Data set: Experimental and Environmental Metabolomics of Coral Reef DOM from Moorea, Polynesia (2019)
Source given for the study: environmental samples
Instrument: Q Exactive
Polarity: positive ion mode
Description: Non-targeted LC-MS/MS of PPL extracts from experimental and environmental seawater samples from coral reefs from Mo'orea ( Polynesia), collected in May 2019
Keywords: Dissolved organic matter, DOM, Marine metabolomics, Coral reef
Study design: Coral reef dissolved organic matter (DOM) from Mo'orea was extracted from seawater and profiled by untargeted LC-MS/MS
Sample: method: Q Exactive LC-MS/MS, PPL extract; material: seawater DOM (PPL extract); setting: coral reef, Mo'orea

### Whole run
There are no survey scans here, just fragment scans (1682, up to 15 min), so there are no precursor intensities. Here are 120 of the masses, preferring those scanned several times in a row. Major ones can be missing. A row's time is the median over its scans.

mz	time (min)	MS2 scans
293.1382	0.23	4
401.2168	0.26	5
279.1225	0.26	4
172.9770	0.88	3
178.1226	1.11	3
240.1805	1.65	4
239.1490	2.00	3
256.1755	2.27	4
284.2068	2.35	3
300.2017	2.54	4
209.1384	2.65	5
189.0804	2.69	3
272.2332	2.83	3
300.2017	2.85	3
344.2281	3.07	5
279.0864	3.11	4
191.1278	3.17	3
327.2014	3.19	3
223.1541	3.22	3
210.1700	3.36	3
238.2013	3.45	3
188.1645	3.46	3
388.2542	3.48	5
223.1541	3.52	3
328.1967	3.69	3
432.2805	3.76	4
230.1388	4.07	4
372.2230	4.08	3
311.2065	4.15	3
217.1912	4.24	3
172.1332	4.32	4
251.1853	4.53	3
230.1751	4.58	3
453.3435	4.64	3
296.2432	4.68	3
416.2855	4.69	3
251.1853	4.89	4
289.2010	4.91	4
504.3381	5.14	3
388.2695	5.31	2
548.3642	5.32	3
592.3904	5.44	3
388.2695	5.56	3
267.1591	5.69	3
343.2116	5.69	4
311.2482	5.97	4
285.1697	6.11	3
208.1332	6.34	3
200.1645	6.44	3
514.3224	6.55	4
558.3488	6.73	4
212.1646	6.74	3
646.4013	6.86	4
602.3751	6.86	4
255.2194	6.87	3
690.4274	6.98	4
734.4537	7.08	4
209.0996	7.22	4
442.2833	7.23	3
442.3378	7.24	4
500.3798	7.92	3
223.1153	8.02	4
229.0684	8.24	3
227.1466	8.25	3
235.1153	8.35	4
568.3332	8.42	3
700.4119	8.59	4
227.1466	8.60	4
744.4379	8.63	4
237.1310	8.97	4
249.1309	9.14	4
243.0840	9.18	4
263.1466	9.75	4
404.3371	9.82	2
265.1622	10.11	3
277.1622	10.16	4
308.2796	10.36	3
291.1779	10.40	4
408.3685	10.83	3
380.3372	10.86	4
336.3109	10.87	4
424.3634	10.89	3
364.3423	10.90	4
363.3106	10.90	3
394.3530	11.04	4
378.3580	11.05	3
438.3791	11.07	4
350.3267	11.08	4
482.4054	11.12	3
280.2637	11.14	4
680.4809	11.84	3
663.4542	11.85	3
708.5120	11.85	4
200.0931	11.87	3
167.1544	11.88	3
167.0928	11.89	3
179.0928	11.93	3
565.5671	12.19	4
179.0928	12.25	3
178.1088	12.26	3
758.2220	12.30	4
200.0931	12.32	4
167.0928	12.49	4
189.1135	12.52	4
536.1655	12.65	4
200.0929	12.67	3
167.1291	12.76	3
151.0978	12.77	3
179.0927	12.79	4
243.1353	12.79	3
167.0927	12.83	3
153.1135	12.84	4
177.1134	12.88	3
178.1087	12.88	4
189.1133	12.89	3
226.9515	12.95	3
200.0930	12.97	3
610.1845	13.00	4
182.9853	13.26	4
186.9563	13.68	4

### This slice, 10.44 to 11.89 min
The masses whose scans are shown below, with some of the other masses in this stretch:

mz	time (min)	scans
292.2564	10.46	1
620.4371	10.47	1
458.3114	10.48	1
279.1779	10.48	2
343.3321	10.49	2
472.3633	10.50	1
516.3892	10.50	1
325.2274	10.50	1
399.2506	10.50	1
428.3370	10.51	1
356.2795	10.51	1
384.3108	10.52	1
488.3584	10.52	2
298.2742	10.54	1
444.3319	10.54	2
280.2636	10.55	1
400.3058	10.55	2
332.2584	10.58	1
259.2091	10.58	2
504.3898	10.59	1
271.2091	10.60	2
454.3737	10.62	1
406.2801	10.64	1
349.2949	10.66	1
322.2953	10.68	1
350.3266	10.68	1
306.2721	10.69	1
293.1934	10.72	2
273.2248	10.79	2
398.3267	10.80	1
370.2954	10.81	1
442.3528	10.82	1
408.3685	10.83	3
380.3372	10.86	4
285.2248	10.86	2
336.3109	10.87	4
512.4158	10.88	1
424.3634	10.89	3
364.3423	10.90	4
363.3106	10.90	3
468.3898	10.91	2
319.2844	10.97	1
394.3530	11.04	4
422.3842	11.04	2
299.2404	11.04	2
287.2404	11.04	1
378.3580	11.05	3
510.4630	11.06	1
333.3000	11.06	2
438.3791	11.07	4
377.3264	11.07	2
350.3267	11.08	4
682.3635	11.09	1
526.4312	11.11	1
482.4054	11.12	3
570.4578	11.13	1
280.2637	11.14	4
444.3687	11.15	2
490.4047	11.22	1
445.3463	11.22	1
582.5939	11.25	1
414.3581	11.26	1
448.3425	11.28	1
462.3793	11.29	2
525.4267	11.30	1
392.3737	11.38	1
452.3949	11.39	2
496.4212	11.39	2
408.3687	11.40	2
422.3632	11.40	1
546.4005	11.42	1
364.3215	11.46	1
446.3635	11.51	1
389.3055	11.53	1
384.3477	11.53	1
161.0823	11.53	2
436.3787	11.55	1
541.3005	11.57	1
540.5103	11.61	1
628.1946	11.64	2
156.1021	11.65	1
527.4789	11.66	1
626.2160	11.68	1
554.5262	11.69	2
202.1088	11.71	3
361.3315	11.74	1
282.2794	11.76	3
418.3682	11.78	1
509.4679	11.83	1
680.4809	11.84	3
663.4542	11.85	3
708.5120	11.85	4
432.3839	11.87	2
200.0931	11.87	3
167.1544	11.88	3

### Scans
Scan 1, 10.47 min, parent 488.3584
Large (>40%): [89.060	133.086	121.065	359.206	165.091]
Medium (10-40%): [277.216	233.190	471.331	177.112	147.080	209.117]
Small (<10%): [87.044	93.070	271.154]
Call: [M+NH4]+ of C26H46O7, probably CC(C)(C)CC(C)(C)c1ccc(OCCOCCOCCOCCOCCOCCO)cc1. Confidence 0.78.
Peak assignments: 87.044 C4H7O2+; 93.070 C7H9+; 121.065 C8H9O+; 147.080 C10H11O+; 165.091 C10H13O2+; 209.117 C12H17O3+; 233.190 C16H25O+; 271.154 C14H23O5+; 359.206 C18H31O7+; 471.331 C26H47O7+ loss of NH3
Candidates for C26H46O7 [M+NH4]+, with the chance of each: CC(C)(C)CC(C)(C)c1ccc(OCCOCCOCCOCCOCCOCCO)cc1: 78%; not listed: 22%

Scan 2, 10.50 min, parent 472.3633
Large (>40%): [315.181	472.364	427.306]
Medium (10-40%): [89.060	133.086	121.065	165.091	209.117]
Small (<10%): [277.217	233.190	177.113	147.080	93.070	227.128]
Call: [M+NH4]+ of C26H46O6; a weak lead is CCOCCOCCOCCOCCOCCOc1ccc(C(C)(C)CC(C)(C)C)cc1 or something close to it. Confidence 0.50.
Peak assignments: 121.065 C8H9O+; 147.080 C10H11O+; 165.091 C10H13O2+; 209.117 C12H17O3+; 233.190 C16H25O+; 315.181 C16H27O6+; 427.306 C24H43O6+ loss of C2H7N; 472.364 precursor
Candidates for C26H46O6 [M+NH4]+, with the chance of each: CCOCCOCCOCCOCCOCCOc1ccc(C(C)(C)CC(C)(C)C)cc1: 12%; CCCCCCCC(C)(C)c1ccc(OCCOCCOCCOCCOCCO)cc1 (in silico): 3%; not listed: 85%

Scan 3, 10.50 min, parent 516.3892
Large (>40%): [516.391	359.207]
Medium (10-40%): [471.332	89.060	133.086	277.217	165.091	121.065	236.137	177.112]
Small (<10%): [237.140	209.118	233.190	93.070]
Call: Likely formula C28H50O7 ([M+NH4]+, ion C28H54NO7+). Confidence 0.90.
Peak assignments: 93.070 C7H9+; 121.065 C8H9O+; 165.091 C10H13O2+; 209.118 C12H17O3+; 233.190 C16H25O+; 277.217 C18H29O2+; 359.207 C18H31O7+; 471.332 C26H47O7+ loss of C2H7N; 516.391 precursor

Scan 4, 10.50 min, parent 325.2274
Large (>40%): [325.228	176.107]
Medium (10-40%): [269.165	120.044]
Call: Ion formula C21H29N2O+; adduct and structure open. Confidence 0.99.
Peak assignments: 120.044 C7H6NO+; 176.107 C11H14NO+; 269.165 C17H21N2O+ loss of C4H8; 325.228 precursor

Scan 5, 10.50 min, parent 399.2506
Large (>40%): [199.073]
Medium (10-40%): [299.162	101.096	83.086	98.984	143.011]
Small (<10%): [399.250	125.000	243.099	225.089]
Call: C18H39O7P, seen as [M+H]+. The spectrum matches Tri(butoxyethyl)phosphate, CCCCOCCOP(=O)(OCCOCCCC)OCCOCCCC (MSI level 2).
Peak assignments: 83.086 C6H11+; 98.984 H4O4P+; 101.096 C6H13O+; 125.000 C2H6O4P+; 143.011 C2H8O5P+; 199.073 C6H16O5P+; 225.089 C8H18O5P+; 243.099 C8H20O6P+; 299.162 C12H28O6P+; 399.250 precursor

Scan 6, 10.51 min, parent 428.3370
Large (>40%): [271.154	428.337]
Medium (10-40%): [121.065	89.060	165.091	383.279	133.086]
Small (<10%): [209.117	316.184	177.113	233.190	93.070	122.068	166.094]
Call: Likely formula C24H42O5 ([M+NH4]+, ion C24H46NO5+). Confidence 0.97.
Peak assignments: 93.070 C7H9+; 121.065 C8H9O+; 165.091 C10H13O2+; 209.117 C12H17O3+; 233.190 C16H25O+; 271.154 C14H23O5+; 383.279 C22H39O5+ loss of C2H7N; 428.337 precursor

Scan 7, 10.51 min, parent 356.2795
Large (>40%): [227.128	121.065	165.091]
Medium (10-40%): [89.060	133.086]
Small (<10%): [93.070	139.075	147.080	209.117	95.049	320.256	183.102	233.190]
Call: Ion formula C20H38NO4+; adduct and structure open. Confidence 1.00.
Peak assignments: 93.070 C7H9+; 121.065 C8H9O+; 139.075 C8H11O2+; 165.091 C10H13O2+; 227.128 C12H19O4+

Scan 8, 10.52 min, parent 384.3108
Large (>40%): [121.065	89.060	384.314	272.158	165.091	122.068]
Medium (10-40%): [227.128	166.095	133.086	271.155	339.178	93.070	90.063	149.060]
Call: Likely formula C22H38O4 ([M+NH4]+, ion C22H42NO4+). Confidence 0.85.
Peak assignments: 93.070 C7H9+; 121.065 C8H9O+; 149.060 C9H9O2+; 165.091 C10H13O2+; 227.128 C12H19O4+; 384.314 precursor

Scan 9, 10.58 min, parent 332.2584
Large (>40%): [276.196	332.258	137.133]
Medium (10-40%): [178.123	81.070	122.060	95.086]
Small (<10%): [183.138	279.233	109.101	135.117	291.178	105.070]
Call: Likely formula C21H33NO2 ([M+H]+, ion C21H34NO2+). Confidence 0.95.
Peak assignments: 81.070 C6H9+; 95.086 C7H11+; 122.060 C7H8NO+; 137.133 C10H17+; 178.123 C11H16NO+; 183.138 C11H19O2+; 276.196 C17H26NO2+ loss of C4H8; 332.258 precursor

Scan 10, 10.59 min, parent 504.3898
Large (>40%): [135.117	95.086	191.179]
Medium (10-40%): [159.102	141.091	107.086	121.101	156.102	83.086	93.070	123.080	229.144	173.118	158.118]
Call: Tentative composition C27H54NO7+. Confidence 0.77.
Peak assignments: 83.086 C6H11+; 93.070 C7H9+; 95.086 C7H11+; 107.086 C8H11+; 121.101 C9H13+; 123.080 C8H11O+; 135.117 C10H15+; 141.091 C8H13O2+; 156.102 C8H14NO2+; 158.118 C8H16NO2+; 159.102 C8H15O3+; 173.118 C9H17O3+; 191.179 C14H23+; 229.144 C12H21O4+

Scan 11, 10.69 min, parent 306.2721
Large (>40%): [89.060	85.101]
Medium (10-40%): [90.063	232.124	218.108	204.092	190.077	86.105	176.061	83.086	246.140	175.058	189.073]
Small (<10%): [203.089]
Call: Small ions: 89.060 C4H9O2+, 85.101 C6H13+, 83.086 C6H11+. Commonly read as 89.060 (polyethylene glycol unit), though other structures fit.

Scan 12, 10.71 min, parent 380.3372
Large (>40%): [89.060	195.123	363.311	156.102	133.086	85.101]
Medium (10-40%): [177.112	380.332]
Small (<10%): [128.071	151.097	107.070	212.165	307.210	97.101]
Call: Ion formula C20H46NO5+; adduct and structure open. Confidence 1.00.
Peak assignments: 85.101 C6H13+; 97.101 C7H13+; 107.070 C4H11O3+; 151.097 C6H15O4+; 156.102 C8H14NO2+; 195.123 C8H19O5+; 363.311 C20H43O5+ loss of NH3

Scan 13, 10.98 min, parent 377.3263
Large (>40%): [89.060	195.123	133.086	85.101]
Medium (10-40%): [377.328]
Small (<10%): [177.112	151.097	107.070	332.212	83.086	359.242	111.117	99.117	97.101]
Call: Ion formula C21H45O5+; adduct and structure open. Confidence 1.00.
Peak assignments: 85.101 C6H13+; 107.070 C4H11O3+; 151.097 C6H15O4+; 195.123 C8H19O5+; 377.328 precursor

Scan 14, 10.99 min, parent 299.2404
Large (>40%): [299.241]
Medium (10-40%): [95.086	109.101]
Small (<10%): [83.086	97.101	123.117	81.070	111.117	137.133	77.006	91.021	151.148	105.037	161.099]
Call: Likely formula C18H34OS ([M+H]+, ion C18H35OS+). Confidence 0.91.
Peak assignments: 77.006 C2H5OS+; 81.070 C6H9+; 83.086 C6H11+; 91.021 C3H7OS+; 95.086 C7H11+; 97.101 C7H13+; 105.037 C4H9OS+; 109.101 C8H13+; 111.117 C8H15+; 123.117 C9H15+; 137.133 C10H17+; 151.148 C11H19+; 161.099 C8H17OS+; 299.241 precursor

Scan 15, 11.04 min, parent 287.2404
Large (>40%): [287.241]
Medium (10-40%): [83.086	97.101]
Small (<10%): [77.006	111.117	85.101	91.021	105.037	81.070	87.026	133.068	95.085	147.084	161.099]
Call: Likely formula C17H34OS ([M+H]+, ion C17H35OS+). Confidence 0.95.
Peak assignments: 77.006 C2H5OS+; 81.070 C6H9+; 83.086 C6H11+; 85.101 C6H13+; 87.026 C4H7S+; 91.021 C3H7OS+; 95.085 C7H11+; 97.101 C7H13+; 105.037 C4H9OS+; 111.117 C8H15+; 133.068 C6H13OS+; 147.084 C7H15OS+; 161.099 C8H17OS+; 287.241 precursor

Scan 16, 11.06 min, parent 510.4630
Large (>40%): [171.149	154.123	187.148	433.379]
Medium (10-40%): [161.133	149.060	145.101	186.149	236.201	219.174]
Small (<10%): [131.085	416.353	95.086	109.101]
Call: Formula candidates: C30H60N3O3+ 0.54. Top candidate: [M+H]+ of C30H59N3O3. If C30H60N3O3+: fragment formulas: 433.379 C27H49N2O2+, 236.201 C15H26NO+, 219.174 C15H23O+, 187.148 C14H19+, 186.149 C10H20NO2+, 171.149 C9H19N2O+, 161.133 C12H17+, 154.123 C9H16NO+, 149.060 C9H9O2+, 145.101 C11H13+, 131.085 C10H11+, 109.101 C8H13+, 95.086 C7H11+.

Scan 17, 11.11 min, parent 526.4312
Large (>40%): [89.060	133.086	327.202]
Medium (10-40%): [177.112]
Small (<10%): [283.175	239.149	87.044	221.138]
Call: Likely formula C27H56O8 ([M+NH4]+, ion C27H60NO8+). Confidence 0.99.
Peak assignments: 327.202 C14H31O8+
Candidates for C27H56O8 [M+NH4]+, with the chance of each: CCCCCCCCCCCCCOCCOCCOCCOCCOCCOCCOCCO: 19%; CCCCCCCCCCCC(C)OCCOCCOCCOCCOCCOCCOCCO (in silico): 10%; not listed: 71%

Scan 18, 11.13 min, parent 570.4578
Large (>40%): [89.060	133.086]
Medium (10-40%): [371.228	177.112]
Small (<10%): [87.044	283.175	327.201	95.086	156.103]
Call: Likely formula C29H60O9 ([M+NH4]+, ion C29H64NO9+). Confidence 0.96. Class: Organooxygen compounds.
Peak assignments: 87.044 C4H7O2+; 89.060 C4H9O2+; 133.086 C6H13O3+; 177.112 C8H17O4+; 371.228 C16H35O9+
Candidates for C29H60O9 [M+NH4]+, with the chance of each: CCCCCCCCCCCC(C)OCCOCCOCCOCCOCCOCCOCCOCCO: 26%; CCCCCCCCCCCCCOCCOCCOCCOCCOCCOCCOCCOCCO: 14%; CCCCCCCCCCC(CC)OCCOCCOCCOCCOCCOCCOCCOCCO (in silico): 4%; CCCCCCC(CCCCCC)OCCOCCOCCOCCOCCOCCOCCOCCO (in silico): 3%; not listed: 53%

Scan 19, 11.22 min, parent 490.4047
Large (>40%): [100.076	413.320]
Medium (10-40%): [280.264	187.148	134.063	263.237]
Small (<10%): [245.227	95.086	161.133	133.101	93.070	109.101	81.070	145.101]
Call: Formula candidates: C34H52NO+ 0.87. If C34H52NO+: assigned product ions: 413.320 C31H41+, 280.264 C18H34NO+, 263.237 C18H31O+, 245.227 C18H29+, 187.148 C14H19+, 161.133 C12H17+, 133.101 C10H13+, 109.101 C8H13+, 100.076 C5H10NO+, 95.086 C7H11+, 93.070 C7H9+, 81.070 C6H9+.

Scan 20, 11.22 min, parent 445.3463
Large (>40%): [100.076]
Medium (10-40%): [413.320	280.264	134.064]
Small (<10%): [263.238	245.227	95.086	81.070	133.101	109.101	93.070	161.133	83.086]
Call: Formula candidates: C24H49N2O3S+ 0.35. Precursor loses CH4O to 413.320. Small ions: 100.076 C5H10NO+.

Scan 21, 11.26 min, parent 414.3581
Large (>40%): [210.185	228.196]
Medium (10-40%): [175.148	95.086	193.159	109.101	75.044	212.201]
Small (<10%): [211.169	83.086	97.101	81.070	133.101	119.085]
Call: Tentative composition C24H48NO4+. Confidence 0.85.
Peak assignments: 75.044 C3H7O2+; 81.070 C6H9+; 83.086 C6H11+; 95.086 C7H11+; 97.101 C7H13+; 109.101 C8H13+; 119.085 C9H11+; 133.101 C10H13+; 175.148 C13H19+; 193.159 C13H21O+; 210.185 C13H24NO+; 211.169 C13H23O2+; 212.201 C13H26NO+; 228.196 C13H26NO2+

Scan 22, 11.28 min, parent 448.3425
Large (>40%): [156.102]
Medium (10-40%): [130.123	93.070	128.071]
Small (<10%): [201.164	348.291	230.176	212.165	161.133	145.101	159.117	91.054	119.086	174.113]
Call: Ion formula C27H46NO4+; adduct and structure open. Confidence 0.97.
Peak assignments: 93.070 C7H9+; 128.071 C6H10NO2+; 130.123 C7H16NO+; 145.101 C11H13+; 156.102 C8H14NO2+; 161.133 C12H17+; 201.164 C15H21+; 212.165 C12H22NO2+; 230.176 C12H24NO3+; 348.291 C22H38NO2+

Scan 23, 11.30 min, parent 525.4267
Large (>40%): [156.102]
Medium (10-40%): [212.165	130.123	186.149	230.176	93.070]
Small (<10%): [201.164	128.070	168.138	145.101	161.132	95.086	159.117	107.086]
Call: Tentative composition C30H57N2O5+. Confidence 0.79.
Peak assignments: 93.070 C7H9+; 128.070 C6H10NO2+; 130.123 C7H16NO+; 145.101 C11H13+; 156.102 C8H14NO2+; 161.132 C12H17+; 168.138 C10H18NO+; 186.149 C10H20NO2+; 201.164 C15H21+; 212.165 C12H22NO2+; 230.176 C12H24NO3+

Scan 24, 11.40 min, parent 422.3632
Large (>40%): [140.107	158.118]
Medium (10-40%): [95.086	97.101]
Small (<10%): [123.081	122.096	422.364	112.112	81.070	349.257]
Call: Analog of FA 18:1 amide of gamma-aminobutyric acid; mass difference +54.0470, +C4H6. Likely C26H47NO3, observed as [M+H]+. The scaffold is a hypothesis.
Peak assignments: 81.070 C6H9+; 95.086 C7H11+; 97.101 C7H13+; 123.081 C8H11O+; 140.107 C8H14NO+; 158.118 C8H16NO2+; 422.364 precursor

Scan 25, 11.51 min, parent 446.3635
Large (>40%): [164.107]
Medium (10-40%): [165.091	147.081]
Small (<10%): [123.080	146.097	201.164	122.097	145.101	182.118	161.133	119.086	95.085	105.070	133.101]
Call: Ion formula C28H48NO3+; adduct and structure open. Confidence 0.99.
Peak assignments: 119.086 C9H11+; 122.097 C8H12N+; 123.080 C8H11O+; 145.101 C11H13+; 146.097 C10H12N+; 147.081 C10H11O+; 161.133 C12H17+; 164.107 C10H14NO+; 165.091 C10H13O2+; 182.118 C10H16NO2+; 201.164 C15H21+

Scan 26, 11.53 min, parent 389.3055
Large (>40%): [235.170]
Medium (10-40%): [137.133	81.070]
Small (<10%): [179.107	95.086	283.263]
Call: Ion formula C25H41O3+; adduct and structure open. Confidence 0.99.
Peak assignments: 81.070 C6H9+; 95.086 C7H11+; 137.133 C10H17+; 179.107 C11H15O2+; 235.170 C15H23O2+; 283.263 C18H35O2+

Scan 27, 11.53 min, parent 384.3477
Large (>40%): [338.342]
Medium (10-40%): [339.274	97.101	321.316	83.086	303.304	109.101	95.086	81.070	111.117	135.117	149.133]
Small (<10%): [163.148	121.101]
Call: Likely formula C23H45NO3 ([M+H]+, ion C23H46NO3+). Confidence 0.92.
Peak assignments: 81.070 C6H9+; 83.086 C6H11+; 95.086 C7H11+; 97.101 C7H13+; 109.101 C8H13+; 111.117 C8H15+; 121.101 C9H13+; 135.117 C10H15+; 149.133 C11H17+; 163.148 C12H19+; 303.304 C22H39+; 321.316 C22H41O+ loss of CH5NO2; 338.342 C22H44NO+ loss of CH2O2
Candidates for C23H45NO3 [M+H]+, with the chance of each: 23-amino-23-oxotricosanoic acid, NC(=O)CCCCCCCCCCCCCCCCCCCCCC(=O)O: 30%; N-Stearoyl valine, CCCCCCCCCCCCCCCCCC(=O)NC(C(=O)O)C(C)C: 7%; not listed: 63%

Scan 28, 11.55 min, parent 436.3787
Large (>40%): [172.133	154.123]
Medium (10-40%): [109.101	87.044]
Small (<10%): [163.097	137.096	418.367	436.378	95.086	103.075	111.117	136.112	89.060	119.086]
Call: Level 3: related to FA 18:1 amide of gamma-aminobutyric acid, with +C5H8 (+68.0626 Da). Likely C27H49NO3, observed as [M+H]+. The link is tentative.
Peak assignments: 87.044 C4H7O2+; 95.086 C7H11+; 109.101 C8H13+; 111.117 C8H15+; 154.123 C9H16NO+; 172.133 C9H18NO2+; 436.378 precursor

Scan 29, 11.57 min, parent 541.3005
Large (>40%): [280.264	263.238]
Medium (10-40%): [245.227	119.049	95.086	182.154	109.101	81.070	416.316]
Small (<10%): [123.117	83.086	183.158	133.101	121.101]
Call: Small ions: 133.101 C10H13+, 123.117 C9H15+, 121.101 C9H13+, 109.101 C8H13+, 95.086 C7H11+, 83.086 C6H11+, 81.070 C6H9+.

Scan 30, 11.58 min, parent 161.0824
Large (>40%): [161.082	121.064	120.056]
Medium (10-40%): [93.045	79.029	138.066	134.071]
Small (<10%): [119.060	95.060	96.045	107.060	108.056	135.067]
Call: Ion formula C8H9N4+; adduct and structure open. Confidence 1.00.
Peak assignments: 79.029 C4H3N2+ loss of C4H6N2; 93.045 C5H5N2+ loss of C3H4N2; 95.060 C5H7N2+ loss of C3H2N2; 119.060 C7H7N2+ loss of CH2N2; 120.056 C6H6N3+ loss of C2H3N; 121.064 C6H7N3+•; 134.071 C7H8N3+ loss of HCN; 161.082 precursor

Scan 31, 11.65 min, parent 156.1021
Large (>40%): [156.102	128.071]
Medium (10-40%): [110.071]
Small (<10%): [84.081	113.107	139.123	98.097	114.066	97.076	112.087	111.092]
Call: Ion formula C8H14NO2+; adduct and structure open. Confidence 0.98.
Peak assignments: 84.081 C5H10N+ loss of C3H4O2; 128.071 C6H10NO2+ loss of C2H4; 156.102 precursor

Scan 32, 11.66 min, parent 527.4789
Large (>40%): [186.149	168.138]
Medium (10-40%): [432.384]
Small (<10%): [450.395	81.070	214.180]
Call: Ion formula C31H63N2O4+; adduct and structure open. Confidence 0.99. Class: Fatty Acyls.
Peak assignments: 168.138 C10H18NO+; 186.149 C10H20NO2+; 432.384 C28H50NO2+; 450.395 C28H52NO3+

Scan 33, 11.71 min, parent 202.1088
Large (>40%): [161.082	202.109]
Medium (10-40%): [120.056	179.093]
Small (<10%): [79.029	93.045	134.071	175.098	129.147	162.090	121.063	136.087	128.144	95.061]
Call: Ion formula C10H12N5+; adduct and structure open. Confidence 0.99.
Peak assignments: 79.029 C4H3N2+; 93.045 C5H5N2+; 120.056 C6H6N3+ loss of C4H6N2; 134.071 C7H8N3+ loss of C3H4N2; 161.082 C8H9N4+ loss of C2H3N; 175.098 C9H11N4+ loss of HCN; 202.109 precursor

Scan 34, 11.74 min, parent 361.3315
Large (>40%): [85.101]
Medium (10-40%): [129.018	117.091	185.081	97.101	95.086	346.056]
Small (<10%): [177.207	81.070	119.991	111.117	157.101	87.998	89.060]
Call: Likely formula C21H44O4 ([M+H]+, ion C21H45O4+). Confidence 0.95.
Peak assignments: 81.070 C6H9+; 85.101 C6H13+; 95.086 C7H11+; 97.101 C7H13+; 111.117 C8H15+; 117.091 C6H13O2+
Candidates for C21H44O4 [M+H]+, with the chance of each: 2-[2-(2-pentadecoxyethoxy)ethoxy]ethanol, CCCCCCCCCCCCCCCOCCOCCOCCO: 18%; 2-[2-[2-(3,7,11-trimethyldodecoxy)ethoxy]ethoxy]ethanol, CC(C)CCCC(C)CCCC(C)CCOCCOCCOCCO: 4%; not listed: 78%

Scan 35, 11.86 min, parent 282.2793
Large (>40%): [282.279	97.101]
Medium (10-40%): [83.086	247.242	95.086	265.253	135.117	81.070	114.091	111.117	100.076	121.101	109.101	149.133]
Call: Ion formula C18H36NO+; adduct and structure open. Possibly formed in the source. Confidence 1.00.
Peak assignments: 81.070 C6H9+; 83.086 C6H11+; 95.086 C7H11+; 97.101 C7H13+; 100.076 C5H10NO+; 109.101 C8H13+; 111.117 C8H15+; 114.091 C6H12NO+; 121.101 C9H13+; 135.117 C10H15+; 149.133 C11H17+; 247.242 C18H31+ loss of H2O + NH3; 265.253 C18H33O+ loss of NH3; 282.279 precursor

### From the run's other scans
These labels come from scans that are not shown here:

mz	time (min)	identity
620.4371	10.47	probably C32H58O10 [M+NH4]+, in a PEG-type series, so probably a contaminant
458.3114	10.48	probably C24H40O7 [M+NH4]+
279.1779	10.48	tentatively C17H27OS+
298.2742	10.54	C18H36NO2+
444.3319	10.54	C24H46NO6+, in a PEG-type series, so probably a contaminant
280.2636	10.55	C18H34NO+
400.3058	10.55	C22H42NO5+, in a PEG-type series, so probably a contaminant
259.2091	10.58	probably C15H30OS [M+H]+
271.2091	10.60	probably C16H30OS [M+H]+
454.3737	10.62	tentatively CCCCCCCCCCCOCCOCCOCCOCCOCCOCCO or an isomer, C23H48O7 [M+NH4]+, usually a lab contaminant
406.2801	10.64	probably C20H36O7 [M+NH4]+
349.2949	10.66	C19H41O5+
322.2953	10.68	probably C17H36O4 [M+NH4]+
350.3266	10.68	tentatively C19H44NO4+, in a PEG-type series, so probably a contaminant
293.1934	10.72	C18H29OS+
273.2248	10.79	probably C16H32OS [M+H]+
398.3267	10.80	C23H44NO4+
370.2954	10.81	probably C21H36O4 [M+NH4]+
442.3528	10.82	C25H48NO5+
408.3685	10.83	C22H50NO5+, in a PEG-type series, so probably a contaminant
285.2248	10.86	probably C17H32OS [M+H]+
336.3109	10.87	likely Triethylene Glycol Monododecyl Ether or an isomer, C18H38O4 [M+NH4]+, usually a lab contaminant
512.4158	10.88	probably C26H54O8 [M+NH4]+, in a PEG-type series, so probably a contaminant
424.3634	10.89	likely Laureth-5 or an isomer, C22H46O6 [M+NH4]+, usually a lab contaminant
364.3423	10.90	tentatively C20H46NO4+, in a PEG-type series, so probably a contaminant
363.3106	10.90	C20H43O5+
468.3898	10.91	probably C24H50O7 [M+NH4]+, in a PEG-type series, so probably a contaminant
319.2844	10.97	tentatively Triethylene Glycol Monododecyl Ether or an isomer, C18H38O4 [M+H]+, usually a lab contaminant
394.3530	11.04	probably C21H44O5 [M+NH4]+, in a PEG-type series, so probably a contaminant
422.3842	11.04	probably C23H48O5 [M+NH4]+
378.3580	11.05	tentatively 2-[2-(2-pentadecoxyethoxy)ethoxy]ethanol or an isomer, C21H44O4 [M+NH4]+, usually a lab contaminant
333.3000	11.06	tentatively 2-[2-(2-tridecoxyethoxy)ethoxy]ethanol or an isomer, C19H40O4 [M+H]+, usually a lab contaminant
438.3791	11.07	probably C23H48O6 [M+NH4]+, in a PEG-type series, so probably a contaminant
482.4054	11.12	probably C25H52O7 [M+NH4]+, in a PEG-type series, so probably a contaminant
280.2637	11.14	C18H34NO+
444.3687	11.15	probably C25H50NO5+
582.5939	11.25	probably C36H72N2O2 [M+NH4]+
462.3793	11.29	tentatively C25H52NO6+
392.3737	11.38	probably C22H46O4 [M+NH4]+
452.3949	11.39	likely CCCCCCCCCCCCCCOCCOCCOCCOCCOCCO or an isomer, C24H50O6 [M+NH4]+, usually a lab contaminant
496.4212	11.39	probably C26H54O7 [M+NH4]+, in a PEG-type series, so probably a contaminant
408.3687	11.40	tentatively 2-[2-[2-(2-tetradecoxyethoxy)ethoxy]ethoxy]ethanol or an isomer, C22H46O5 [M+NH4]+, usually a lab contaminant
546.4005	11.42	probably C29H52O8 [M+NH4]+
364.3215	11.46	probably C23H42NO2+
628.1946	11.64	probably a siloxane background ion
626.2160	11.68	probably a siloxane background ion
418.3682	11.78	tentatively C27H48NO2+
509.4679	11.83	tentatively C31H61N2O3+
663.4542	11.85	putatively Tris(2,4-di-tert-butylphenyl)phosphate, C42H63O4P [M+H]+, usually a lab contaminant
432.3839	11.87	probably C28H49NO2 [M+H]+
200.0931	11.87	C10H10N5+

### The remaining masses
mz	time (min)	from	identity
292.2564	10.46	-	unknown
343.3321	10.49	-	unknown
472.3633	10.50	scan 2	tentatively CCOCCOCCOCCOCCOCCOc1ccc(C(C)(C)CC(C)(C)C)cc1 or an isomer, C26H46O6 [M+NH4]+, usually a lab contaminant
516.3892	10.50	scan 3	probably C28H50O7 [M+NH4]+
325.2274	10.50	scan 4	C21H29N2O+
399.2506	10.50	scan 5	putatively Tri(butoxyethyl)phosphate, C18H39O7P [M+H]+, usually a lab contaminant
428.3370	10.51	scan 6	probably C24H42O5 [M+NH4]+
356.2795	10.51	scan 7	C20H38NO4+, in a PEG-type series, so probably a contaminant
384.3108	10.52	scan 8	probably C22H38O4 [M+NH4]+
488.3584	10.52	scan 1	likely CC(C)(C)CC(C)(C)c1ccc(OCCOCCOCCOCCOCCOCCO)cc1, C26H46O7 [M+NH4]+, usually a lab contaminant
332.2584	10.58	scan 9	probably C21H33NO2 [M+H]+
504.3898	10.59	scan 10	tentatively C27H54NO7+
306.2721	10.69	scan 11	unknown
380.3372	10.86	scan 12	C20H46NO5+, in a PEG-type series, so probably a contaminant
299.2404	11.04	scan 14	probably C18H34OS [M+H]+
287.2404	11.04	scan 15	probably C17H34OS [M+H]+
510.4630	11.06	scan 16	unknown
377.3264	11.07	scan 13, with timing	probably [M+H]+ of the molecule that gives 394.3530 (C21H44O5), in a PEG-type series, so probably a contaminant
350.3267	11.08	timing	probably [M+NH4]+ of the molecule that gives 333.3000 (tentatively 2-[2-(2-tridecoxyethoxy)ethoxy]ethanol or an isomer), usually a lab contaminant
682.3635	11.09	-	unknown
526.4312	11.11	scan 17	probably C27H56O8 [M+NH4]+, in a PEG-type series, so probably a contaminant
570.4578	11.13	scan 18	probably C29H60O9 [M+NH4]+, in a PEG-type series, so probably a contaminant
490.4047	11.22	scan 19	unknown
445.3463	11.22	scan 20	unknown
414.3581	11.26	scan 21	tentatively C24H48NO4+
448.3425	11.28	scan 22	C27H46NO4+
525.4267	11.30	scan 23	tentatively C30H57N2O5+
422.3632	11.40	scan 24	probably C26H47NO3 [M+H]+
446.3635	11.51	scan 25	C28H48NO3+
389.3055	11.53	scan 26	C25H41O3+
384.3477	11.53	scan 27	probably C23H45NO3 [M+H]+
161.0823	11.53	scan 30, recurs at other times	C8H9N4+ (perhaps background, or a peak's tail)
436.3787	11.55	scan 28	probably C27H49NO3 [M+H]+
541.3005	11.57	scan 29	unknown
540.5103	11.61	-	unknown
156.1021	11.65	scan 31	C8H14NO2+
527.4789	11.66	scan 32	C31H63N2O4+
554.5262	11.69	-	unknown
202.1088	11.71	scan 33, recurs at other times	C10H12N5+ (perhaps background, or a peak's tail)
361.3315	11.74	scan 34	probably C21H44O4 [M+H]+
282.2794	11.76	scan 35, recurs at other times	C18H36NO+ (perhaps background, or a peak's tail)
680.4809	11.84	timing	probably [M+NH4]+ of the molecule that gives 663.4542 (putatively Tris(2,4-di-tert-butylphenyl)phosphate), usually a lab contaminant
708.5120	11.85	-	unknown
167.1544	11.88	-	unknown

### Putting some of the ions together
- At 11.04 min, 2 masses probably come from one molecule, C21H44O5, in a PEG-type series, so probably a contaminant: 394.3530 [M+NH4]+ and 377.3264 [M+H]+.
- At 11.06 min, 2 masses probably come from one molecule, tentatively 2-[2-(2-tridecoxyethoxy)ethoxy]ethanol or an isomer (C19H40O4), usually a lab contaminant: 333.3000 [M+H]+ and 350.3267 [M+NH4]+.
- At 11.85 min, 2 masses probably come from one molecule, putatively Tris(2,4-di-tert-butylphenyl)phosphate (C42H63O4P), usually a lab contaminant: 663.4542 [M+H]+ and 680.4809 [M+NH4]+.